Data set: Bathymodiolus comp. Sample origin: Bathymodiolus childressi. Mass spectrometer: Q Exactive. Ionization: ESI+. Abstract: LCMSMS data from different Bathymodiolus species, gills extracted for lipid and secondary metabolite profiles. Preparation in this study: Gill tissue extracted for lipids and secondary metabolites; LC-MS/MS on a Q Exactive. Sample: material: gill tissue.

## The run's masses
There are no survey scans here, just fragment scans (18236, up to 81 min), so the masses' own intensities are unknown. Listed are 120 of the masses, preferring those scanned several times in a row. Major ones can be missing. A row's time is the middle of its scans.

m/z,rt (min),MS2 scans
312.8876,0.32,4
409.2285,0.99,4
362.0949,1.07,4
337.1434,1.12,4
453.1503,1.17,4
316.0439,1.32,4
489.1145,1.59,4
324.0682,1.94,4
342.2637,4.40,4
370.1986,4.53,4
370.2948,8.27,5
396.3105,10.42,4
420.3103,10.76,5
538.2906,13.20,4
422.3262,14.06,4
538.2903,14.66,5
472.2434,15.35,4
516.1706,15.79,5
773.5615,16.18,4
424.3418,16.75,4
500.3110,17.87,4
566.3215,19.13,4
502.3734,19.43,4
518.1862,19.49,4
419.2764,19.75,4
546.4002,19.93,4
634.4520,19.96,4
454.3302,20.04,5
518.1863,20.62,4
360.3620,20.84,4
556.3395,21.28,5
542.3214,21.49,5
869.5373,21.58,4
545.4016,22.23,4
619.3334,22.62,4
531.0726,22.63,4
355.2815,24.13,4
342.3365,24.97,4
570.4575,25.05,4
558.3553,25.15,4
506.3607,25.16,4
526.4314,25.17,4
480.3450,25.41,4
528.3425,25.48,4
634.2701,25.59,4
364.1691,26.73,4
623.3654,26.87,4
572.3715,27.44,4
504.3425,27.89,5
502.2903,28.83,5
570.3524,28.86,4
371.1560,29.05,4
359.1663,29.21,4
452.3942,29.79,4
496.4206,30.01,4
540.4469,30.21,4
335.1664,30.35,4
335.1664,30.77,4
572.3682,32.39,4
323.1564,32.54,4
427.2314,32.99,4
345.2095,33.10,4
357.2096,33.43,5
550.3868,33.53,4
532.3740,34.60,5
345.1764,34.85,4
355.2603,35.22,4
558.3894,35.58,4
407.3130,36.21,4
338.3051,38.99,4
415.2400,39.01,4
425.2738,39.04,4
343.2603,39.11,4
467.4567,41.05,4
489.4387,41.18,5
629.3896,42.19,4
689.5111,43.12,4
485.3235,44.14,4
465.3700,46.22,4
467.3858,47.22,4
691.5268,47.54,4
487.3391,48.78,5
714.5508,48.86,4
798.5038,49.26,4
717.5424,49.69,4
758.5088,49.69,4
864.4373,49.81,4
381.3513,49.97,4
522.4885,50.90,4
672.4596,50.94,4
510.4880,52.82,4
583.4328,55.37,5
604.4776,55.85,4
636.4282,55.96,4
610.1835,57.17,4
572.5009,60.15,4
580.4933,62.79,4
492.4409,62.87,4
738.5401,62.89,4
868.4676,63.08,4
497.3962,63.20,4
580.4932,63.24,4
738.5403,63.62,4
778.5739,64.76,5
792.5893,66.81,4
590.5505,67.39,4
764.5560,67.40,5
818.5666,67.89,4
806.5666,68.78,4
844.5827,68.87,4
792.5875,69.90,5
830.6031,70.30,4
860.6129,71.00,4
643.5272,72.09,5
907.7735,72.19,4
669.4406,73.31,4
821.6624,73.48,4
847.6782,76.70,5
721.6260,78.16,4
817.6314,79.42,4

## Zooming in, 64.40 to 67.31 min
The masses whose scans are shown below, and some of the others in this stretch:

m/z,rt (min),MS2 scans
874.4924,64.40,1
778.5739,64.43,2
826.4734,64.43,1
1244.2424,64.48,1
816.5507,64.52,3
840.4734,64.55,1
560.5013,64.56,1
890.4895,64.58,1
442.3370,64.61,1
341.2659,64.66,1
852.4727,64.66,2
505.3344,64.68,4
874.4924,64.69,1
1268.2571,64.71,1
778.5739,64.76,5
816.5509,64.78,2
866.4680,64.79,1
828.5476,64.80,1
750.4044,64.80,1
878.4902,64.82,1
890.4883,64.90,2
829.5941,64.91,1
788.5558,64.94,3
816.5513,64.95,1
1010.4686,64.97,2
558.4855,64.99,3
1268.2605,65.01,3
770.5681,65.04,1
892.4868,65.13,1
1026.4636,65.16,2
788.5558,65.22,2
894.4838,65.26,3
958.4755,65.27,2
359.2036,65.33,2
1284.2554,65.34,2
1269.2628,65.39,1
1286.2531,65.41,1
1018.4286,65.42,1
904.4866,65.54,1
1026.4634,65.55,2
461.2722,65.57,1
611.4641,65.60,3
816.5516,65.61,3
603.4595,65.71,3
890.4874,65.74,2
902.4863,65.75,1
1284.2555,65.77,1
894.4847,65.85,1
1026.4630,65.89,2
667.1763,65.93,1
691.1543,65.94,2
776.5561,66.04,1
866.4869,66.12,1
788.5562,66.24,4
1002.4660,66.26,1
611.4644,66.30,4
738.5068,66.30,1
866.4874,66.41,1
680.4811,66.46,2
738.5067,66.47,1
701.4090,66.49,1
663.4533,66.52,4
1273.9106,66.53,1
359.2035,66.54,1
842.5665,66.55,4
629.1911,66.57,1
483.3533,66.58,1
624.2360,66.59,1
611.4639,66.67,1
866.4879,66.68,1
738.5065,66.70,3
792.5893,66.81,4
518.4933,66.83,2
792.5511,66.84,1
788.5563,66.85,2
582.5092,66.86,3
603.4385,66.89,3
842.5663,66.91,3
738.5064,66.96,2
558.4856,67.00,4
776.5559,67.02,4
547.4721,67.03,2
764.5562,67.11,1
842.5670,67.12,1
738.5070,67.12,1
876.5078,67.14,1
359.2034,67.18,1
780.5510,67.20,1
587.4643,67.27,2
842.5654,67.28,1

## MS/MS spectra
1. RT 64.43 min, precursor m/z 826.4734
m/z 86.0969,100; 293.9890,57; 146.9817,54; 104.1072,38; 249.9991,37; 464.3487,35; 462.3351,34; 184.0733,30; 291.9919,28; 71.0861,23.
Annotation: Fragments with one fitting formula: 104.1072 C5H14NO+, 86.0969 C5H12N+, 71.0861 C5H11+. Often a marker: 104.1072 (choline); isomers are possible.

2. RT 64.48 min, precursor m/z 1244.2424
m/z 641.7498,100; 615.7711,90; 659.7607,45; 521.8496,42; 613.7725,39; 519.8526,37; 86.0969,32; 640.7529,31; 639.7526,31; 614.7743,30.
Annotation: Fragments with one fitting formula: 86.0969 C5H12N+.

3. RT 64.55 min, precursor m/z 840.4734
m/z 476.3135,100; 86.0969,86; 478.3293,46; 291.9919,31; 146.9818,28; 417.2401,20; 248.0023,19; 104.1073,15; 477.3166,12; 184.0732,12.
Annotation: Fragments with one fitting formula: 104.1073 C5H14NO+, 86.0969 C5H12N+. Often a marker: 104.1073 (choline); isomers are possible.

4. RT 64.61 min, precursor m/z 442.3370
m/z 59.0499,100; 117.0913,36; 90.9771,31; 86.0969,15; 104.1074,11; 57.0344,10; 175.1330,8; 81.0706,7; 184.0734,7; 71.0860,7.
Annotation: Likely PPG (7), CC(O)COC(C)COC(C)COC(C)COC(C)COC(C)COC(C)CO or a close isomer (C21H44O8, [M+NH4]+). Class: Organooxygen compounds.
Fragment ions: 57.0344: C3H5O+; 59.0499: C3H7O+; 71.0860: C5H11+; 81.0706: C6H9+; 117.0913: C6H13O2+; 175.1330: C9H19O3+
Structure candidates for C21H44O8 [M+NH4]+, most likely first: 33% PPG (7), CC(O)COC(C)COC(C)COC(C)COC(C)COC(C)COC(C)CO; 6% CC(O)COCC(C)OCC(C)OCC(C)OCC(C)OCC(C)OCC(C)O; 61% other

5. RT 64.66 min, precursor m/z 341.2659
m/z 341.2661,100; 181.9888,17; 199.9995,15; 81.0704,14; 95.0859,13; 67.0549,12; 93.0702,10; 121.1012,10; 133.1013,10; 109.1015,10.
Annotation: Fragments with one fitting formula: 133.1013 C10H13+, 121.1012 C9H13+, 109.1015 C8H13+, 95.0859 C7H11+, 93.0702 C7H9+, 81.0704 C6H9+, 67.0549 C5H7+.

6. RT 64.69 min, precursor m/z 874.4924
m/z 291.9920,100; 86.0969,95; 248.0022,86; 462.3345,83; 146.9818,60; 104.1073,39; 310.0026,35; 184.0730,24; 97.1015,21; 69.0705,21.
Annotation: Fragments with one fitting formula: 104.1073 C5H14NO+, 97.1015 C7H13+, 86.0969 C5H12N+, 69.0705 C5H9+. Often a marker: 104.1073 (choline); isomers are possible.

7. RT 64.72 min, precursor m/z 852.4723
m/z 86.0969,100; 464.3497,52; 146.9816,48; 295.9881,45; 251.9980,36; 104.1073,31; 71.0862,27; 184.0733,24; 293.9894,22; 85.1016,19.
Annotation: Fragments with one fitting formula: 104.1073 C5H14NO+, 86.0969 C5H12N+, 85.1016 C6H13+, 71.0862 C5H11+. Often a marker: 104.1073 (choline); isomers are possible.

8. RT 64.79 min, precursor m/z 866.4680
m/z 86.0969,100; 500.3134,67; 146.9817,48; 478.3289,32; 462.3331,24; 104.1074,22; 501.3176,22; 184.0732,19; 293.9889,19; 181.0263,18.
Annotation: Fragments with one fitting formula: 104.1074 C5H14NO+, 86.0969 C5H12N+. Often a marker: 104.1074 (choline); isomers are possible.

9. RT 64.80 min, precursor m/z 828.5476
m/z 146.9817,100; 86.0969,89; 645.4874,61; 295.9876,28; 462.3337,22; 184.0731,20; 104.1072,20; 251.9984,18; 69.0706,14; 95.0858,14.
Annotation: Likely the lipid PC 38:6 (C46H80NO8P, [M+Na]+).
Fragment ions: 69.0706: C5H9+; 86.0969: C5H12N+; 95.0858: C7H11+; 104.1072: C5H14NO+; 146.9817: C2H5NaO4P+; 462.3337: C22H50NNaO5P+

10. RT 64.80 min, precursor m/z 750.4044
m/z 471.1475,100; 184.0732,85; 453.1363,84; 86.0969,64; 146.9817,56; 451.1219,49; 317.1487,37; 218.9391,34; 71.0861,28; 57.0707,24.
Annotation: Fragments with one fitting formula: 86.0969 C5H12N+, 71.0861 C5H11+.

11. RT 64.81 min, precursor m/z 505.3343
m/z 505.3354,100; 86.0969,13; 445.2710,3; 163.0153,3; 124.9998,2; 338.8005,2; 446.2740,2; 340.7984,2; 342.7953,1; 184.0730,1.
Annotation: Fragments with one fitting formula: 86.0969 C5H12N+.

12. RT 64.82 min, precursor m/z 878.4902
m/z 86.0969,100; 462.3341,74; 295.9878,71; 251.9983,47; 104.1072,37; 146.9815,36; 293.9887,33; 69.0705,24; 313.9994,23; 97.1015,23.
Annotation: Fragments with one fitting formula: 104.1072 C5H14NO+, 97.1015 C7H13+, 86.0969 C5H12N+, 69.0705 C5H9+. Often a marker: 104.1072 (choline); isomers are possible.

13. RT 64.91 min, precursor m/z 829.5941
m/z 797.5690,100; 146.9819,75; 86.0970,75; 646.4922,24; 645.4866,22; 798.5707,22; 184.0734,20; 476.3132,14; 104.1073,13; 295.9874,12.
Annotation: Neutral losses: CH4O to 797.5690. Fragments with one fitting formula: 104.1073 C5H14NO+, 86.0970 C5H12N+.

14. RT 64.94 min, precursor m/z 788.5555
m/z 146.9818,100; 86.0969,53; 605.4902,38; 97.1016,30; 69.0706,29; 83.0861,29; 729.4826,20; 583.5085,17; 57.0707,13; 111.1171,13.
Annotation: Likely the lipid PC O-36:5 (C44H80NO7P, [M+Na]+). A better scan would help confirm this.
Fragment ions: 57.0707: C4H9+; 69.0706: C5H9+; 83.0861: C6H11+; 86.0969: C5H12N+; 97.1016: C7H13+; 111.1171: C8H15+; 146.9818: C2H5NaO4P+; 729.4826: C41H71NaO7P+ (loss of C3H9N)

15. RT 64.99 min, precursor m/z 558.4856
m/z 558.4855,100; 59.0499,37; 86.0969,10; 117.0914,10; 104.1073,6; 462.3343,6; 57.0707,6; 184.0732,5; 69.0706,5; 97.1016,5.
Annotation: Fragments with one fitting formula: 117.0914 C6H13O2+, 104.1073 C5H14NO+, 97.1016 C7H13+, 86.0969 C5H12N+, 69.0706 C5H9+. Often a marker: 104.1073 (choline); isomers are possible.

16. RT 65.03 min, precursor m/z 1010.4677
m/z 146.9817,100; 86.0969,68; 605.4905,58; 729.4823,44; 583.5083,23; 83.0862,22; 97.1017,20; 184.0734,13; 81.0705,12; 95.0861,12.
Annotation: Fragments with one fitting formula: 97.1017 C7H13+, 95.0861 C7H11+, 86.0969 C5H12N+, 83.0862 C6H11+, 81.0705 C6H9+.

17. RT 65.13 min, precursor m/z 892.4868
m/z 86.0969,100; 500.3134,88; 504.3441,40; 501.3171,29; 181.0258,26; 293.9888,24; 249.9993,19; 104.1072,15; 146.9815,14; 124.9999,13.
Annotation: Fragments with one fitting formula: 104.1072 C5H14NO+, 86.0969 C5H12N+.

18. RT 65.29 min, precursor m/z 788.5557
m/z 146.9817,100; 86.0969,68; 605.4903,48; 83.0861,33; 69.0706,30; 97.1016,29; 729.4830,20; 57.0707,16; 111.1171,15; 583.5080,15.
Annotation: Likely the lipid PC O-36:5 (C44H80NO7P, [M+Na]+). A better scan would help confirm this.
Fragment ions: 57.0707: C4H9+; 69.0706: C5H9+; 83.0861: C6H11+; 86.0969: C5H12N+; 97.1016: C7H13+; 111.1171: C8H15+; 146.9817: C2H5NaO4P+; 583.5080: C37H68NaO3+; 729.4830: C41H71NaO7P+ (loss of C3H9N)

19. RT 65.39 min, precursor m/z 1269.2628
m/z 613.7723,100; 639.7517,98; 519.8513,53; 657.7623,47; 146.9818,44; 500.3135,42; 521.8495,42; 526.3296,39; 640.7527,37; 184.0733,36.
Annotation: Unassigned.

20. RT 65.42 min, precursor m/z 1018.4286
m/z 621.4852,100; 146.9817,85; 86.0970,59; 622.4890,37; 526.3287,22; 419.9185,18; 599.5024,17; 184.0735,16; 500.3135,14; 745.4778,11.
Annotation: Fragments with one fitting formula: 86.0970 C5H12N+.

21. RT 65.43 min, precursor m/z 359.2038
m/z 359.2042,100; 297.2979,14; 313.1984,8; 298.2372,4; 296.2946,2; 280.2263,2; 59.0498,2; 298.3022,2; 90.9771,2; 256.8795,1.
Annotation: Neutral losses: CH2O2 to 313.1984. Fragments with one fitting formula: 59.0498 C3H7O+.

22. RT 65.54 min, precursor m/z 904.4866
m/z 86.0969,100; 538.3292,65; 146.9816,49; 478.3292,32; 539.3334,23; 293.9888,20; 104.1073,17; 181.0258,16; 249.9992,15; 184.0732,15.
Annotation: Fragments with one fitting formula: 104.1073 C5H14NO+, 86.0969 C5H12N+. Often a marker: 104.1073 (choline); isomers are possible.

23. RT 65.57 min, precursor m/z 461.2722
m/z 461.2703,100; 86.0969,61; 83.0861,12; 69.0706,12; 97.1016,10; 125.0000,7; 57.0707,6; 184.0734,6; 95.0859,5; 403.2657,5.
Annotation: Fragments with one fitting formula: 97.1016 C7H13+, 95.0859 C7H11+, 86.0969 C5H12N+, 83.0861 C6H11+, 69.0706 C5H9+.

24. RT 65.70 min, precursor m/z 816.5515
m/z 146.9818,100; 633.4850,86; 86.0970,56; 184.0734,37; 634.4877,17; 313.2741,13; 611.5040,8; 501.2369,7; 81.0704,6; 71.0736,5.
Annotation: Likely formula C45H80NO8P ([M+Na]+, ion C45H80NNaO8P+). Class: Glycerophospholipids.
Fragment ions: 81.0704: C6H9+; 86.0970: C5H12N+; 146.9818: C2H5NaO4P+; 313.2741: C19H37O3+; 633.4850: C33H71NaO7P+

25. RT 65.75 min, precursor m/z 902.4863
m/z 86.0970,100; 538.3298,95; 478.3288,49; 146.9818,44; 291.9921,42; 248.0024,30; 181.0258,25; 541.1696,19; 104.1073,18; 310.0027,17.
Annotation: Fragments with one fitting formula: 104.1073 C5H14NO+, 86.0970 C5H12N+. Often a marker: 104.1073 (choline); isomers are possible.

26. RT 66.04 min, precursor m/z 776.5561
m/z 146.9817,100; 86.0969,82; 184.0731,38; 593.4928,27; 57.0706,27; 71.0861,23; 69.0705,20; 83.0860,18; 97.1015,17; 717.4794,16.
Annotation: Fragments with one fitting formula: 97.1015 C7H13+, 86.0969 C5H12N+, 83.0860 C6H11+, 71.0861 C5H11+, 69.0705 C5H9+. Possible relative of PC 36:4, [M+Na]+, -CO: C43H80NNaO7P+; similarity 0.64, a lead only.

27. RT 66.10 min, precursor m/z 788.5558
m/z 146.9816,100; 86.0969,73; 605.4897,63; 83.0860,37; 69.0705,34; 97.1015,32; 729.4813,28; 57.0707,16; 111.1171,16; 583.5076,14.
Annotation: A weak lead: PC O-36:5, C44H80NO7P, [M+Na]+. A better scan would help confirm this.
Fragment ions: 57.0707: C4H9+; 69.0705: C5H9+; 83.0860: C6H11+; 86.0969: C5H12N+; 97.1015: C7H13+; 111.1171: C8H15+; 146.9816: C2H5NaO4P+; 583.5076: C37H68NaO3+

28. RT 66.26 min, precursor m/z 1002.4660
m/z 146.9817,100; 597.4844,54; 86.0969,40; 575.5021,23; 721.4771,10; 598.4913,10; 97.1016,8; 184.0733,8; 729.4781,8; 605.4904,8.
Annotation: Fragments with one fitting formula: 97.1016 C7H13+, 86.0969 C5H12N+.

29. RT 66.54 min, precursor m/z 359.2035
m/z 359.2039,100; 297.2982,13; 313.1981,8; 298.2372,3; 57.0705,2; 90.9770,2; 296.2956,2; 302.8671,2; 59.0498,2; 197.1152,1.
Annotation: Neutral losses: CH2O2 to 313.1981. Fragments with one fitting formula: 59.0498 C3H7O+, 57.0705 C4H9+.

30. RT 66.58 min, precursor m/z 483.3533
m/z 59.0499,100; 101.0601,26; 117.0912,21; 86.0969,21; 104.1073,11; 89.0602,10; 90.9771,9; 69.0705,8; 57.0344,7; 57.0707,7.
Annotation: Fragments with one fitting formula: 117.0912 C6H13O2+, 104.1073 C5H14NO+, 101.0601 C5H9O2+, 89.0602 C4H9O2+, 86.0969 C5H12N+, 69.0705 C5H9+.

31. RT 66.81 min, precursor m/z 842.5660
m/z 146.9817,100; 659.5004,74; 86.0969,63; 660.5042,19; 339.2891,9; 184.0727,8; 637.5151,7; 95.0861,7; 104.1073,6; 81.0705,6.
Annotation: Tentative composition C47H82NNaO8P+.
Fragment ions: 81.0705: C6H9+; 86.0969: C5H12N+; 95.0861: C7H11+; 104.1073: C5H14NO+; 146.9817: C2H5NaO4P+; 339.2891: C19H40NaO3+; 659.5004: C35H73NaO7P+

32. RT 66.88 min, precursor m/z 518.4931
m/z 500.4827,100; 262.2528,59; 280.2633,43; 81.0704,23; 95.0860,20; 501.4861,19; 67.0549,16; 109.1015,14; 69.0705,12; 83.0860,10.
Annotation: Likely formula C34H65NO3 ([M+H-H2O]+, ion C34H64NO2+).
Fragment ions: 67.0549: C5H7+; 69.0705: C5H9+; 81.0704: C6H9+; 83.0860: C6H11+; 95.0860: C7H11+; 109.1015: C8H13+; 262.2528: C18H32N+; 500.4827: C34H62NO+ (loss of H2O)

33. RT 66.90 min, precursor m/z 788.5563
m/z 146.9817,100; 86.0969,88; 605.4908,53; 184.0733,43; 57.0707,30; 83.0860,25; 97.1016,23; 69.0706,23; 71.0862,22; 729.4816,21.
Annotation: Likely the lipid PC O-36:5 (C44H80NO7P, [M+Na]+).
Fragment ions: 57.0707: C4H9+; 69.0706: C5H9+; 71.0862: C5H11+; 83.0860: C6H11+; 86.0969: C5H12N+; 97.1016: C7H13+; 146.9817: C2H5NaO4P+

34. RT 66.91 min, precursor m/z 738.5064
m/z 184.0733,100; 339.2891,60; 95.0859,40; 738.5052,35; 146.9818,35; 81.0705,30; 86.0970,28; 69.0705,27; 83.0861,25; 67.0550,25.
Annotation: The ion is C41H73NO8P+. Class: Glycerophospholipids.
Fragment ions: 67.0550: C5H7+; 69.0705: C5H9+; 81.0705: C6H9+; 83.0861: C6H11+; 86.0970: C5H12N+; 95.0859: C7H11+; 184.0733: C5H15NO4P+; 738.5052: C41H73NO8P+ precursor

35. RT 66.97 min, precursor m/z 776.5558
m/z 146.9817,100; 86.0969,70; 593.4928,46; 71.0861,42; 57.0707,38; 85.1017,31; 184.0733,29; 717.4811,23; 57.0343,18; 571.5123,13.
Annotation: Level 4: C43H80NO7P | [M+Na]+.
Fragment ions: 57.0343: C3H5O+; 57.0707: C4H9+; 71.0861: C5H11+; 85.1017: C6H13+; 86.0969: C5H12N+; 146.9817: C2H5NaO4P+

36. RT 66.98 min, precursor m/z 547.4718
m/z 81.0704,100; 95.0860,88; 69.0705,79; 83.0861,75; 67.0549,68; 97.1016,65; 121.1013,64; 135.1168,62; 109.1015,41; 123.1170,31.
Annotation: The ion is C35H63O4+. Class: Glycerolipids.
Fragment ions: 67.0549: C5H7+; 69.0705: C5H9+; 81.0704: C6H9+; 83.0861: C6H11+; 95.0860: C7H11+; 97.1016: C7H13+; 109.1015: C8H13+; 121.1013: C9H13+; 123.1170: C9H15+; 135.1168: C10H15+

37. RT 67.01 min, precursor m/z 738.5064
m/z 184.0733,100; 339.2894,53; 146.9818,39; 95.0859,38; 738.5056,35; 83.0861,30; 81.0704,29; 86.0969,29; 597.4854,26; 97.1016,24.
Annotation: The ion is C41H73NO8P+.
Fragment ions: 81.0704: C6H9+; 83.0861: C6H11+; 86.0969: C5H12N+; 95.0859: C7H11+; 97.1016: C7H13+; 184.0733: C5H15NO4P+; 339.2894: C21H39O3+; 738.5056: C41H73NO8P+ precursor

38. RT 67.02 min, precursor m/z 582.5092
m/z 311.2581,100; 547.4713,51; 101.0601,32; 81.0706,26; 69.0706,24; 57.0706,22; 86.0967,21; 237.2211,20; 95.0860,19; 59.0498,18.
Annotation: The ion is C35H68NO5+. Class: Glycerolipids.
Fragment ions: 57.0706: C4H9+; 59.0498: C3H7O+; 69.0706: C5H9+; 81.0706: C6H9+; 95.0860: C7H11+; 101.0601: C5H9O2+; 237.2211: C16H29O+; 311.2581: C19H35O3+

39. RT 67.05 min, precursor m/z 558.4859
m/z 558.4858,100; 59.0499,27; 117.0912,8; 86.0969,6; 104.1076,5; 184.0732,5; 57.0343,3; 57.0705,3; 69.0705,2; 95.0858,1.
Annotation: Fragments with one fitting formula: 117.0912 C6H13O2+, 104.1076 C5H14NO+, 86.0969 C5H12N+, 69.0705 C5H9+, 57.0705 C4H9+. Often a marker: 104.1076 (choline); isomers are possible.

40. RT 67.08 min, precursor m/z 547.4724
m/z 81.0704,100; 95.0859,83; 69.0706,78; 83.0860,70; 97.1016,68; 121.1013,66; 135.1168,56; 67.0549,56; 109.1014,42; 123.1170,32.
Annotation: The ion is C35H63O4+. Class: Glycerolipids.
Fragment ions: 67.0549: C5H7+; 69.0706: C5H9+; 81.0704: C6H9+; 83.0860: C6H11+; 95.0859: C7H11+; 97.1016: C7H13+; 109.1014: C8H13+; 121.1013: C9H13+; 123.1170: C9H15+; 135.1168: C10H15+

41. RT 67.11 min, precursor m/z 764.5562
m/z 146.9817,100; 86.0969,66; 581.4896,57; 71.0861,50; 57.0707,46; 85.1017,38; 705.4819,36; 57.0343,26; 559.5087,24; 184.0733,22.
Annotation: [M+Na]+ of PC O-34:3, C42H80NO7P.
Fragment ions: 57.0343: C3H5O+; 57.0707: C4H9+; 71.0861: C5H11+; 85.1017: C6H13+; 86.0969: C5H12N+; 146.9817: C2H5NaO4P+

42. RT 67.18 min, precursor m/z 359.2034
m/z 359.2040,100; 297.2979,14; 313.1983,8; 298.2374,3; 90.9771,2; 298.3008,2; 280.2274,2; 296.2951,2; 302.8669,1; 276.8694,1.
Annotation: Neutral losses: CH2O2 to 313.1983.

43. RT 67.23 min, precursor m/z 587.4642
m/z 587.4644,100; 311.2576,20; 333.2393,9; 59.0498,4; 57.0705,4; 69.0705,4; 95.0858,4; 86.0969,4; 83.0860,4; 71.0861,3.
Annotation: Fragments with one fitting formula: 95.0858 C7H11+, 86.0969 C5H12N+, 83.0860 C6H11+, 71.0861 C5H11+, 69.0705 C5H9+, 59.0498 C3H7O+, 57.0705 C4H9+.

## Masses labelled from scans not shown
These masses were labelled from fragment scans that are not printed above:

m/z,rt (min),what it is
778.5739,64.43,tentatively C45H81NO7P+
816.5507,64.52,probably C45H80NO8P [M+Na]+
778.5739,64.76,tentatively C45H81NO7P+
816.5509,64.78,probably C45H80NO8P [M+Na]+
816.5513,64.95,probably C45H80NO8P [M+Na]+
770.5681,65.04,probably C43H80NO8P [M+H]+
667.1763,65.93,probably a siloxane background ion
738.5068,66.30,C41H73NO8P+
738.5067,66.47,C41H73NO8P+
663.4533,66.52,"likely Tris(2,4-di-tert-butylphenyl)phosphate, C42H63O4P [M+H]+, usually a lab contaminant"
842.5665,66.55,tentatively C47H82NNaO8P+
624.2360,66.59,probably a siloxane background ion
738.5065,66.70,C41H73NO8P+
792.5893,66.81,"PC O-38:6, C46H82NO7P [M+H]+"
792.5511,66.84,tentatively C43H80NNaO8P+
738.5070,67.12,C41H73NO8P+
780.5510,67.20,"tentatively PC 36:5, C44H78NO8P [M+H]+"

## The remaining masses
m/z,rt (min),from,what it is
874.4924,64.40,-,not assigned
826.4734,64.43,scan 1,not assigned
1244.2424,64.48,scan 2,not assigned
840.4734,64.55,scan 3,not assigned
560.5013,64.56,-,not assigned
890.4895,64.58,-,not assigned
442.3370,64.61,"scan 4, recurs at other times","likely PPG (7) or an isomer, C21H44O8 [M+NH4]+, usually a lab contaminant (perhaps background, or a peak's tail)"
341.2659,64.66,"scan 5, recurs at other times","not assigned (perhaps background, or a peak's tail)"
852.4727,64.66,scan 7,not assigned
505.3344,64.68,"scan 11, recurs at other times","not assigned (perhaps background, or a peak's tail)"
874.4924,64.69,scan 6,not assigned
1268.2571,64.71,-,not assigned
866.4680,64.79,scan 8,not assigned
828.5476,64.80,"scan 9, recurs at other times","likely PC 38:6, C46H80NO8P [M+Na]+ (perhaps background, or a peak's tail)"
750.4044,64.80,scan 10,not assigned
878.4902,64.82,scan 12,not assigned
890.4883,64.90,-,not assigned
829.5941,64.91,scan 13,not assigned
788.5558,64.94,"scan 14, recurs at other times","likely PC O-36:5, C44H80NO7P [M+Na]+ (perhaps background, or a peak's tail)"
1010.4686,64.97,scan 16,not assigned
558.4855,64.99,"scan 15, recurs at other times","not assigned (perhaps background, or a peak's tail)"
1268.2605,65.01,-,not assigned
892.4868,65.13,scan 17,not assigned
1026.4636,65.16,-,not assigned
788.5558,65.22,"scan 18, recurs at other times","likely PC O-36:5, C44H80NO7P [M+Na]+ (perhaps background, or a peak's tail)"
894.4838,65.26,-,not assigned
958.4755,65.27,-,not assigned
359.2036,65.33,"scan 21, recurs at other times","not assigned (perhaps background, or a peak's tail)"
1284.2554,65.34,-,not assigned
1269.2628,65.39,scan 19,not assigned
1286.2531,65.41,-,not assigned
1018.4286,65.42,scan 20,not assigned
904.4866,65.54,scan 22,not assigned
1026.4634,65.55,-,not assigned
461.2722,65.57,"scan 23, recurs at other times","not assigned (perhaps background, or a peak's tail)"
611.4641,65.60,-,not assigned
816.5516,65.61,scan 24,probably C45H80NO8P [M+Na]+
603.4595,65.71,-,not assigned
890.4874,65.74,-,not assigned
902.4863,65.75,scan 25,not assigned
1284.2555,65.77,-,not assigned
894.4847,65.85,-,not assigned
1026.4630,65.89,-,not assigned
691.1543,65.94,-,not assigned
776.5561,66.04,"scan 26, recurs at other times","not assigned (perhaps background, or a peak's tail)"
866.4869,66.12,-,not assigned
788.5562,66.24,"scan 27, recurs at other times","tentatively PC O-36:5, C44H80NO7P [M+Na]+ (perhaps background, or a peak's tail)"
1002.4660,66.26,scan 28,not assigned
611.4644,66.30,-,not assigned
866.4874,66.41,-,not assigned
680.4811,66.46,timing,"probably [M+NH4]+ of the molecule that gives 663.4533 (likely Tris(2,4-di-tert-butylphenyl)phosphate), usually a lab contaminant"
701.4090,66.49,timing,"probably [M+K]+ of the molecule that gives 663.4533 (likely Tris(2,4-di-tert-butylphenyl)phosphate), usually a lab contaminant"
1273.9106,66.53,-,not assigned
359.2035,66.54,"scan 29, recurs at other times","not assigned (perhaps background, or a peak's tail)"
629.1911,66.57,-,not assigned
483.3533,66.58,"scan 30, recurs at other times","not assigned (perhaps background, or a peak's tail)"
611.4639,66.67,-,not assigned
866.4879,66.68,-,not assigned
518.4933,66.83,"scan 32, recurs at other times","probably C34H65NO3 [M+H-H2O]+ (perhaps background, or a peak's tail)"
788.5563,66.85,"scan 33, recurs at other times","likely PC O-36:5, C44H80NO7P [M+Na]+ (perhaps background, or a peak's tail)"
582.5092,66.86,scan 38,C35H68NO5+
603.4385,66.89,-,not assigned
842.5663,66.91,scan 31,tentatively C47H82NNaO8P+
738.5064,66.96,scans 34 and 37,C41H73NO8P+
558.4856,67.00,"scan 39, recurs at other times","not assigned (perhaps background, or a peak's tail)"
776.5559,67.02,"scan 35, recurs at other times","probably C43H80NO7P [M+Na]+ (perhaps background, or a peak's tail)"
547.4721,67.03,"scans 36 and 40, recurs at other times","C35H63O4+ (perhaps background, or a peak's tail)"
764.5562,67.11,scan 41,"PC O-34:3, C42H80NO7P [M+Na]+"
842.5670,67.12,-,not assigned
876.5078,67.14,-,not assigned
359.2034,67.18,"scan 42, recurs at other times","not assigned (perhaps background, or a peak's tail)"
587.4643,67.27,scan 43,not assigned
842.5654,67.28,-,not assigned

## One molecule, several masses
- At 66.52 min, 3 masses probably come from one molecule, likely Tris(2,4-di-tert-butylphenyl)phosphate (C42H63O4P), usually a lab contaminant: 663.4533 [M+H]+, 680.4811 [M+NH4]+ and 701.4090 [M+K]+.